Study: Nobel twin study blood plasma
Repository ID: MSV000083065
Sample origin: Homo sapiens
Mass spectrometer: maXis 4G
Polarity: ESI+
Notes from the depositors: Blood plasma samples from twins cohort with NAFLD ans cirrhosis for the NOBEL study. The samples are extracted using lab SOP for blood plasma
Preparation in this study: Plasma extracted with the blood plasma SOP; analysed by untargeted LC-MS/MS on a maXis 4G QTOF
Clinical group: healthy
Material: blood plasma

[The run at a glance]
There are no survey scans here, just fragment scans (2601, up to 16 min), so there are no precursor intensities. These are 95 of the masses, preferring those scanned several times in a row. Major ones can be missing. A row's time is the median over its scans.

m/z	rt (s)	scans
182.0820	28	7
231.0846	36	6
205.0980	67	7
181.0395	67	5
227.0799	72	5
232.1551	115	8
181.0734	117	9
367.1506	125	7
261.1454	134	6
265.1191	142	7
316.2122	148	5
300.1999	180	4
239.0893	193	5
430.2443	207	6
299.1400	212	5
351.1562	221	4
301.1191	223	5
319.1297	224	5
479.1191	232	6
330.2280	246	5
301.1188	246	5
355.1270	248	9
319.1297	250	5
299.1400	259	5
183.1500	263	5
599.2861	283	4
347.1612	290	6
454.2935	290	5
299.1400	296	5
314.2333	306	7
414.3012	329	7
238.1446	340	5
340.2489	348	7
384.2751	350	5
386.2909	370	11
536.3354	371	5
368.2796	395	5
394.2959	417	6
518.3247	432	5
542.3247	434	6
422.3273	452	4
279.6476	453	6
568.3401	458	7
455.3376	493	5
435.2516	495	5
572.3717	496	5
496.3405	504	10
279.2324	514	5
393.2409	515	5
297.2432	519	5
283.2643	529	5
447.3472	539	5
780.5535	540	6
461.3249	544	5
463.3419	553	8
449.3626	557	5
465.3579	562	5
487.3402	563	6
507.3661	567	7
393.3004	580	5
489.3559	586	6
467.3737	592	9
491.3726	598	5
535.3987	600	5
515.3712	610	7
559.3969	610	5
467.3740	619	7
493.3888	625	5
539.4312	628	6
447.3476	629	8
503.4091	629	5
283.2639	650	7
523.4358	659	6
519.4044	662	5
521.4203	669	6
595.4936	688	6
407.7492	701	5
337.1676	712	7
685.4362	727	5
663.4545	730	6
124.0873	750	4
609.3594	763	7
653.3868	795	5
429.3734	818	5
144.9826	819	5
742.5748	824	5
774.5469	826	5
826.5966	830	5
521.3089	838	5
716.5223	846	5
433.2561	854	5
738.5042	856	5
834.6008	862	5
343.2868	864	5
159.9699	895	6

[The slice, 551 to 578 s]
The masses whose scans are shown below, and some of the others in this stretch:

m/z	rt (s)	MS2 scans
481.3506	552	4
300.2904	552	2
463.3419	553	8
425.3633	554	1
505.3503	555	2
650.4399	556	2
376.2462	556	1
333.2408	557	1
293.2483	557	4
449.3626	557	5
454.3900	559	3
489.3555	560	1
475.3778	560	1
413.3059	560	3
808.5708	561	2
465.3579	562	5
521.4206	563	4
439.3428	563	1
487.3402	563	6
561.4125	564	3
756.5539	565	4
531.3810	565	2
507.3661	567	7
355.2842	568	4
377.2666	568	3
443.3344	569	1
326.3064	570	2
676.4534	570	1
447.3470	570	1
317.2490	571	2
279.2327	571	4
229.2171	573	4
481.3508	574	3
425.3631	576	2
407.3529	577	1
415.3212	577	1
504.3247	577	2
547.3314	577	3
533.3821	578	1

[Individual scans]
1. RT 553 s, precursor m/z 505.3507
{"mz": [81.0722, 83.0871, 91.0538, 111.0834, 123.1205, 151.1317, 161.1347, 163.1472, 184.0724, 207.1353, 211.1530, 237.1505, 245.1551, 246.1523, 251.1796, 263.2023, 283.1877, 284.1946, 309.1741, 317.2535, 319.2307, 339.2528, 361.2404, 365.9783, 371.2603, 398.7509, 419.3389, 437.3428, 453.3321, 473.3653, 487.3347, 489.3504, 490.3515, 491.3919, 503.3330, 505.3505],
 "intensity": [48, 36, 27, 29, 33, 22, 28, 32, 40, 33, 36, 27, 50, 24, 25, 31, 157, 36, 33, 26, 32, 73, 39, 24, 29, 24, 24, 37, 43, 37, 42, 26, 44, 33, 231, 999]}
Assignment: Tentative composition C28H50NaO6+. A better scan would help confirm this.

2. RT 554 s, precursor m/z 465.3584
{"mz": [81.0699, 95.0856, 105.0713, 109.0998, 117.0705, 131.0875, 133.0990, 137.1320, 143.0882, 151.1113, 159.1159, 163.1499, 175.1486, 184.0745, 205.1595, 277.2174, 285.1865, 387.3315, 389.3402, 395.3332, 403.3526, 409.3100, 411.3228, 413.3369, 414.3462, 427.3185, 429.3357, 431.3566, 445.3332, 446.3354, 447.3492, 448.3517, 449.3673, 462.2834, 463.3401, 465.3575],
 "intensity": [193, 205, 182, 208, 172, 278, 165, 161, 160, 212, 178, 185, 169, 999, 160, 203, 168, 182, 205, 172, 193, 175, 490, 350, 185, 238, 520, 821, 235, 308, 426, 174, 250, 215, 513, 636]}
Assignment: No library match. Formula candidates: C28H49O5+ 0.88. Assuming C28H49O5+: fragments: 447.3492 C28H47O4+, 429.3357 C28H45O3+, 277.2174 C18H29O2+, 205.1595 C14H21O+, 175.1486 C13H19+, 137.1320 C10H17+, 117.0705 C9H9+, 105.0713 C8H9+, 95.0856 C7H11+, 81.0699 C6H9+. Neutral losses: H2O to 447.3492.

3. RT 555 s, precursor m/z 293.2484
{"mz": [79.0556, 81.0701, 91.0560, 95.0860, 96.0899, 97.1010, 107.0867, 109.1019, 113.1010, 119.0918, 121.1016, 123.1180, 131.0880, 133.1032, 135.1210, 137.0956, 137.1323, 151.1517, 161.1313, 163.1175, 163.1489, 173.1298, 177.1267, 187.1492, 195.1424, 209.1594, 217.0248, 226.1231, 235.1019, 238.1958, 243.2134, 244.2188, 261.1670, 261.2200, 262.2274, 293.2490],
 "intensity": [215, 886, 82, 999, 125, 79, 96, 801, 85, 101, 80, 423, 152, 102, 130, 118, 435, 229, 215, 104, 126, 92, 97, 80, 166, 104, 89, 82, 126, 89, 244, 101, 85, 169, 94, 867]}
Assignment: Composition C19H33O2+; not identified further. A better scan would help confirm this.
Annotated peaks:
81.0701: C6H9+
95.0860: C7H11+
97.1010: C7H13+
107.0867: C8H11+
109.1019: C8H13+
121.1016: C9H13+
123.1180: C9H15+
137.0956: C9H13O+
137.1323: C10H17+
163.1489: C12H19+
293.2490: C19H33O2+ precursor

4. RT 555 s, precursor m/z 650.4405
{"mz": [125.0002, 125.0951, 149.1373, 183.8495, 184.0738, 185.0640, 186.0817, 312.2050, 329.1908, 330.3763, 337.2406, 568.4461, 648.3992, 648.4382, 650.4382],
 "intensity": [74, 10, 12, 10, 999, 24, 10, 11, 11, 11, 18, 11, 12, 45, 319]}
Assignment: A weak lead: PC 25:1;O, C33H64NO9P, [M+H]+.
Annotated peaks:
125.0002: C2H6O4P+
184.0738: C5H15NO4P+
650.4382: C33H65NO9P+ precursor

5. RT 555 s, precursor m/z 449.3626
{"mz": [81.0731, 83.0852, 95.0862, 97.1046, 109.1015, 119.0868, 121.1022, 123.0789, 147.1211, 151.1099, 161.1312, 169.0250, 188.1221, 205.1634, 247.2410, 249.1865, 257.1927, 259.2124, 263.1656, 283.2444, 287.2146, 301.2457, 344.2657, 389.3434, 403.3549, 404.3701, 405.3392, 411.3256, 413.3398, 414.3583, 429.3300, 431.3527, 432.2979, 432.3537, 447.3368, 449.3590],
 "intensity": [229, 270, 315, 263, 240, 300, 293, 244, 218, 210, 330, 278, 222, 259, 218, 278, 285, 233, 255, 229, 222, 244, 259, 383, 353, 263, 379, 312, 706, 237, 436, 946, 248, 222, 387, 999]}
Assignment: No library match. No formula scored well. Neutral losses: H2O to 431.3527, C2H4O2 to 389.3434. Fragments with one fitting formula: 169.0250 C6H5N2O4+, 121.1022 C9H13+, 119.0868 C9H11+, 109.1015 C8H13+, 95.0862 C7H11+, 83.0852 C6H11+.

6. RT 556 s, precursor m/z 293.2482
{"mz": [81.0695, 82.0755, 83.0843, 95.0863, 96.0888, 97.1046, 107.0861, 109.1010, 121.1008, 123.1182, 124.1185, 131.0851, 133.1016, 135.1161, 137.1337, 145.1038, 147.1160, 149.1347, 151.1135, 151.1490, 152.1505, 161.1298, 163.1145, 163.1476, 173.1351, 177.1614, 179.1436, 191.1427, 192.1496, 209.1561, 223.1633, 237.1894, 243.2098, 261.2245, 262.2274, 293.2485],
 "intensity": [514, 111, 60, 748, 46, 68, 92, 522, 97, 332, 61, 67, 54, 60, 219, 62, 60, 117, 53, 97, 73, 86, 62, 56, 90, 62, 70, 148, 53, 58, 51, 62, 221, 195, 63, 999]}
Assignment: A weak lead: FA 18:3 methyl ester, C19H32O2, [M+H]+.
Annotated peaks:
81.0695: C6H9+
95.0863: C7H11+
107.0861: C8H11+
109.1010: C8H13+
121.1008: C9H13+
123.1182: C9H15+
131.0851: C10H11+
133.1016: C10H13+
137.1337: C10H17+
151.1490: C11H19+
179.1436: C12H19O+
191.1427: C13H19O+
293.2485: C19H33O2+ precursor

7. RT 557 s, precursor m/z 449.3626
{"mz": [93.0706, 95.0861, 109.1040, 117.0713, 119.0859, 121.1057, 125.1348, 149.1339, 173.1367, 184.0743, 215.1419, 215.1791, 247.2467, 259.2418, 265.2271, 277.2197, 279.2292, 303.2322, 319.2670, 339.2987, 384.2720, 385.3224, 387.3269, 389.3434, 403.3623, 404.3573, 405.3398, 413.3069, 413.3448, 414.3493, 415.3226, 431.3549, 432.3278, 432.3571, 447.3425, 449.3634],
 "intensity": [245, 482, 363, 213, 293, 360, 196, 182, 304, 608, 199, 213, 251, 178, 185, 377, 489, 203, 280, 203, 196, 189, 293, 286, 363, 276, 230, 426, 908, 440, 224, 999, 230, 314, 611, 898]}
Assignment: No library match. No formula scored well. Neutral losses: H2O to 431.3549, C2H4O2 to 389.3434. Fragments with one fitting formula: 149.1339 C11H17+, 119.0859 C9H11+, 117.0713 C9H9+, 95.0861 C7H11+, 93.0706 C7H9+.

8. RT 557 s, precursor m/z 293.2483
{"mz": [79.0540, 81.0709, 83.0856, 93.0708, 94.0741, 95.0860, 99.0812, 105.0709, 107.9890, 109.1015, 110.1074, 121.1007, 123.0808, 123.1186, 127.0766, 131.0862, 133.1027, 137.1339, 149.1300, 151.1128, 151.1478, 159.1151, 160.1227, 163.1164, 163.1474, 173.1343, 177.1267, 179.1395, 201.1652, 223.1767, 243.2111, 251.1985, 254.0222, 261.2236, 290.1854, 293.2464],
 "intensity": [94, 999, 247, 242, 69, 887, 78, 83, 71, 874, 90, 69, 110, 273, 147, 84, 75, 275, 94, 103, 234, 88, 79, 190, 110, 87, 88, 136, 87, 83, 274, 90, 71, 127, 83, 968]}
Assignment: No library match. Formula candidates: C19H33O2+ 0.86. Assuming C19H33O2+: assigned product ions: 261.2236 C18H29O+, 243.2111 C18H27+, 151.1478 C11H19+, 151.1128 C10H15O+, 137.1339 C10H17+, 133.1027 C10H13+, 131.0862 C10H11+, 127.0766 C7H11O2+, 123.0808 C8H11O+, 121.1007 C9H13+, 109.1015 C8H13+, 105.0709 C8H9+, 99.0812 C6H11O+, 95.0860 C7H11+, 93.0708 C7H9+, 83.0856 C6H11+, 81.0709 C6H9+, 79.0540 C6H7+. Neutral losses: CH4O to 261.2236.

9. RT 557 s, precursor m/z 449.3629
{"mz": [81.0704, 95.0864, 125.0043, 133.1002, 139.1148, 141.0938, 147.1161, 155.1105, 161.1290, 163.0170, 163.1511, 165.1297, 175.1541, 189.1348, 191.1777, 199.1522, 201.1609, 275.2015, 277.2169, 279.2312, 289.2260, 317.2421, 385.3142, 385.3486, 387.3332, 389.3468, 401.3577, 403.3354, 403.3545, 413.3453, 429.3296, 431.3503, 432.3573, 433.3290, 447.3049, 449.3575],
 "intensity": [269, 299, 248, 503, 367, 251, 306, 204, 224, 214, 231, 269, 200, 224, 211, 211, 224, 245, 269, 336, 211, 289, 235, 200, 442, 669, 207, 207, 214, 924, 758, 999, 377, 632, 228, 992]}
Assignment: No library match. No formula scored well. Neutral losses: CH2O2 + H2O to 385.3486. Fragments with one fitting formula: 95.0864 C7H11+, 81.0704 C6H9+.

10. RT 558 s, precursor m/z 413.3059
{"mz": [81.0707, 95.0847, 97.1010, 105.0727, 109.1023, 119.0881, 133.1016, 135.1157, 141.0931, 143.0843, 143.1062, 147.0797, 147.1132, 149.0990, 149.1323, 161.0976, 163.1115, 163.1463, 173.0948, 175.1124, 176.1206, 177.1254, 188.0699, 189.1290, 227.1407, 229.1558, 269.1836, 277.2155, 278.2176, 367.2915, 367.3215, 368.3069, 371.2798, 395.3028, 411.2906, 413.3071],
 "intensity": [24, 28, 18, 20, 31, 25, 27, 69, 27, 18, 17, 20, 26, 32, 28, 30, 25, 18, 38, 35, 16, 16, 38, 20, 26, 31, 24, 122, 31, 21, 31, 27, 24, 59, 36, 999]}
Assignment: Composition C27H41O3+; not identified further.

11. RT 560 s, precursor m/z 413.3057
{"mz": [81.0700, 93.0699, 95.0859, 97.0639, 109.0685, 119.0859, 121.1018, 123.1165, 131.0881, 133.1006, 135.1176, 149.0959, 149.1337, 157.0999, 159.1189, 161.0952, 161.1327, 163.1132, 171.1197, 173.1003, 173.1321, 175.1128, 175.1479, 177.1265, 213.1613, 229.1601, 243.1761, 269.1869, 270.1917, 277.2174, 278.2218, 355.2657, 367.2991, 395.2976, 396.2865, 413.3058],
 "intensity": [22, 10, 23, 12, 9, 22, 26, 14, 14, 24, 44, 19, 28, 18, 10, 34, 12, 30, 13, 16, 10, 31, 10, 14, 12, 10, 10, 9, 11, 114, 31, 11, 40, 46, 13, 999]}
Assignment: Composition C27H41O3+; not identified further. Class: Steroids and steroid derivatives.
Annotated peaks:
81.0700: C6H9+
93.0699: C7H9+
95.0859: C7H11+
119.0859: C9H11+
121.1018: C9H13+
123.1165: C9H15+
135.1176: C10H15+
149.0959: C10H13O+
149.1337: C11H17+
161.1327: C12H17+
163.1132: C11H15O+
173.1321: C13H17+
175.1128: C12H15O+
175.1479: C13H19+
229.1601: C16H21O+
243.1761: C17H23O+
277.2174: C18H29O2+
355.2657: C24H35O2+ (C3H6O lost)
367.2991: C26H39O+ (CH2O2 lost)
395.2976: C27H39O2+ (H2O lost)
413.3058: C27H41O3+ precursor

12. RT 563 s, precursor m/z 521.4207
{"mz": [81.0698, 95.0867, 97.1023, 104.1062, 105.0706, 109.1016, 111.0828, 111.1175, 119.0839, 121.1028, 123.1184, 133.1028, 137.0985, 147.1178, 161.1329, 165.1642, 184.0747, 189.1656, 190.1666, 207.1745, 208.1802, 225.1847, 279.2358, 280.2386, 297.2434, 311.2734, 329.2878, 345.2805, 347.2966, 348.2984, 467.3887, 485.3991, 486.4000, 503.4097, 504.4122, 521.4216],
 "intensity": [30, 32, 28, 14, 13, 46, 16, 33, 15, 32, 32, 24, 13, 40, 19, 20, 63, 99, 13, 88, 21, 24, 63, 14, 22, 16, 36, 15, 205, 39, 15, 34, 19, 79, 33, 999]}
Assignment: Precursor ion composition C32H57O5+; no structure assigned.
Annotated peaks:
81.0698: C6H9+
95.0867: C7H11+
97.1023: C7H13+
105.0706: C8H9+
109.1016: C8H13+
111.1175: C8H15+
133.1028: C10H13+
147.1178: C11H15+
161.1329: C12H17+
165.1642: C12H21+
189.1656: C14H21+
207.1745: C14H23O+
225.1847: C14H25O2+
297.2434: C18H33O3+
345.2805: C23H37O2+
347.2966: C23H39O2+
467.3887: C32H51O2+ (3 H2O lost)
485.3991: C32H53O3+ (2 H2O lost)
503.4097: C32H55O4+ (H2O lost)
521.4216: C32H57O5+ precursor

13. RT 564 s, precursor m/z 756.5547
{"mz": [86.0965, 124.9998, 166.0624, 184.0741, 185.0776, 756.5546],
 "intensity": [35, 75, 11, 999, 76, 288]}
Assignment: [M+H]+ of PC 34:3, C42H78NO8P (rule-based lipid annotation). Sum composition; the individual chains are not resolved.
Annotated peaks:
124.9998: C2H6O4P+
184.0741: C5H15NO4P+
756.5546: C42H79NO8P+ precursor

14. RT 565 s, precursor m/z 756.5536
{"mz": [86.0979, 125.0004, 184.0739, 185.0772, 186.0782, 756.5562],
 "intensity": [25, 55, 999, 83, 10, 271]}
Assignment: phosphatidylcholine; PC 34:3; C42H78NO8P; [M+H]+.
Annotated peaks:
125.0004: C2H6O4P+
184.0739: C5H15NO4P+
756.5562: C42H79NO8P+ precursor

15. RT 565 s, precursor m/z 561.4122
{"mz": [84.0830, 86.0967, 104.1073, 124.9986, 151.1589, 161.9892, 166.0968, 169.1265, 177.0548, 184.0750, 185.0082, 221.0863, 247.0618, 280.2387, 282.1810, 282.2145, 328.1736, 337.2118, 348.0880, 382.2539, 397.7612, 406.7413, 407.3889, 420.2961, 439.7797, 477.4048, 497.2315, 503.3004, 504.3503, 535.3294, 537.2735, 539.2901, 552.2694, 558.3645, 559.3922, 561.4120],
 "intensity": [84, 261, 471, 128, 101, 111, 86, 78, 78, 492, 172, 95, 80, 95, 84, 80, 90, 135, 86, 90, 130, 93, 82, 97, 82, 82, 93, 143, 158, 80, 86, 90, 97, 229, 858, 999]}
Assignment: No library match. No formula scored well. Fragments with one fitting formula: 104.1073 C5H14NO+, 86.0967 C5H12N+. Often a marker: 104.1073 (choline); isomers are possible.

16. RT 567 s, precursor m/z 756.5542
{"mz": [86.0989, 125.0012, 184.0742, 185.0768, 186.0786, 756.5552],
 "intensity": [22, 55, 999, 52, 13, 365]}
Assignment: PC 34:3, C42H78NO8P, [M+H]+; phosphatidylcholine by its class-specific fragments. Only the total of carbons and double bonds is known.
Annotated peaks:
125.0012: C2H6O4P+
184.0742: C5H15NO4P+
756.5552: C42H79NO8P+ precursor

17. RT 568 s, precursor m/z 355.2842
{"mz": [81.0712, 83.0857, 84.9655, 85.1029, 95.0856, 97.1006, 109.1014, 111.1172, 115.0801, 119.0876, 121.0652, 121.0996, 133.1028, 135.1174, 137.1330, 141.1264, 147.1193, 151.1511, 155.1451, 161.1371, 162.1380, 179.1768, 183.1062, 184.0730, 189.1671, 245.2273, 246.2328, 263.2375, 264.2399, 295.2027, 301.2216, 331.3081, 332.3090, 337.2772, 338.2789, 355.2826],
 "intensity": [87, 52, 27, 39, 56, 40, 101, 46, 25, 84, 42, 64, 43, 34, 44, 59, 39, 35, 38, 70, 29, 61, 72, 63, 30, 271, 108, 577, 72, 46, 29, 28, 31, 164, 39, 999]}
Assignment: Tentative: MG 18:2 (C21H38O4, [M+H]+). Class: monoacylglycerol.
Annotated peaks:
81.0712: C6H9+
83.0857: C6H11+
95.0856: C7H11+
97.1006: C7H13+
109.1014: C8H13+
111.1172: C8H15+
133.1028: C10H13+
135.1174: C10H15+
137.1330: C10H17+
245.2273: C18H29+
263.2375: C18H31O+ (C3H8O3 lost)
355.2826: C21H39O4+ precursor

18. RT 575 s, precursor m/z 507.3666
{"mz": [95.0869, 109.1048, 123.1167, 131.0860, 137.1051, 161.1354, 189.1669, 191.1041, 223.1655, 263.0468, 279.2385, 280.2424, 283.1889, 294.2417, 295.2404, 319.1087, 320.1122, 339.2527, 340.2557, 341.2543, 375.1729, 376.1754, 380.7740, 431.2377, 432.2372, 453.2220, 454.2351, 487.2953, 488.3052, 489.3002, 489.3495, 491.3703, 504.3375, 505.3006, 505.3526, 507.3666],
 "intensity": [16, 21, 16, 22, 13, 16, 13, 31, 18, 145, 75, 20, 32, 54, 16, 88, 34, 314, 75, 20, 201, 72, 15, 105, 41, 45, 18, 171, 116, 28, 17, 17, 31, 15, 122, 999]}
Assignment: Tentative composition C28H52NaO6+. A better scan would help confirm this.

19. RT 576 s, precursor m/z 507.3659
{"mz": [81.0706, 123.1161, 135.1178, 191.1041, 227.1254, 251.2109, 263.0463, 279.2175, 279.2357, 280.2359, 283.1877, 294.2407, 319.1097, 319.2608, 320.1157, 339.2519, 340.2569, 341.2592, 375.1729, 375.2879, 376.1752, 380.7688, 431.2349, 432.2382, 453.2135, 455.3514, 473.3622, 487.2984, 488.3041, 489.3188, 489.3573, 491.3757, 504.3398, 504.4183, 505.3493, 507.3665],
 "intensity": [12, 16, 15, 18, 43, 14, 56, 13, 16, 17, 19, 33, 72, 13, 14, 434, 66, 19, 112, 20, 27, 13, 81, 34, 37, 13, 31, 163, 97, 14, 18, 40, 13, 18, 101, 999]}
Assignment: Tentative composition C28H52NaO6+. A better scan would help confirm this.

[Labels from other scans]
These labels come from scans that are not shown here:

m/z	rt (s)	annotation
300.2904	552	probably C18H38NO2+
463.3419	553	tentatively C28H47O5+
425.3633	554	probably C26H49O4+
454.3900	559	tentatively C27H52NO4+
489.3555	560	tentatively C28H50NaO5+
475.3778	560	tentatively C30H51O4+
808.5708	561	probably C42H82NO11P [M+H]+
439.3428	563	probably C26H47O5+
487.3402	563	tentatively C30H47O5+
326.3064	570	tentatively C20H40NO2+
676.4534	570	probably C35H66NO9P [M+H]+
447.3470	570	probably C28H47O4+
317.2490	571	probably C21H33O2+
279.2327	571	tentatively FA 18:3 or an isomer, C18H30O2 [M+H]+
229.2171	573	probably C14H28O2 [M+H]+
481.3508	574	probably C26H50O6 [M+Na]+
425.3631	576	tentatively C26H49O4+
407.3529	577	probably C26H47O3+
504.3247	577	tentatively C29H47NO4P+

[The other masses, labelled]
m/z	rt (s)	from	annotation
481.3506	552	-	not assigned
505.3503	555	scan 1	tentatively C28H50NaO6+
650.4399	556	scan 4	tentatively PC 25:1;O, C33H64NO9P [M+H]+
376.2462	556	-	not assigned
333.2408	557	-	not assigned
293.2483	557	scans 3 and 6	tentatively FA 18:3 methyl ester, C19H32O2 [M+H]+
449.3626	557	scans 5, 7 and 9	not assigned
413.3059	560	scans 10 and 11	probably C27H41O3+
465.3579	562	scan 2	not assigned
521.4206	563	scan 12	C32H57O5+
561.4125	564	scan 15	not assigned
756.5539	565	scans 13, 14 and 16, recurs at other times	PC 34:3, C42H78NO8P [M+H]+ (perhaps background, or a peak's tail)
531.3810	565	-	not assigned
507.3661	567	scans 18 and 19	tentatively C28H52NaO6+
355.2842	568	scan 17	tentatively MG 18:2 or an isomer, C21H38O4 [M+H]+
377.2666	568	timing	probably [M+Na]+ of the molecule that gives 355.2842 (tentatively MG 18:2 or an isomer)
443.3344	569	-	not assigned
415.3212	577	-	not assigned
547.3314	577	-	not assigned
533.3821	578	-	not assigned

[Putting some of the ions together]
- At 568 s, 2 masses probably come from one molecule, tentatively MG 18:2 or an isomer (C21H38O4): 355.2842 [M+H]+ and 377.2666 [M+Na]+.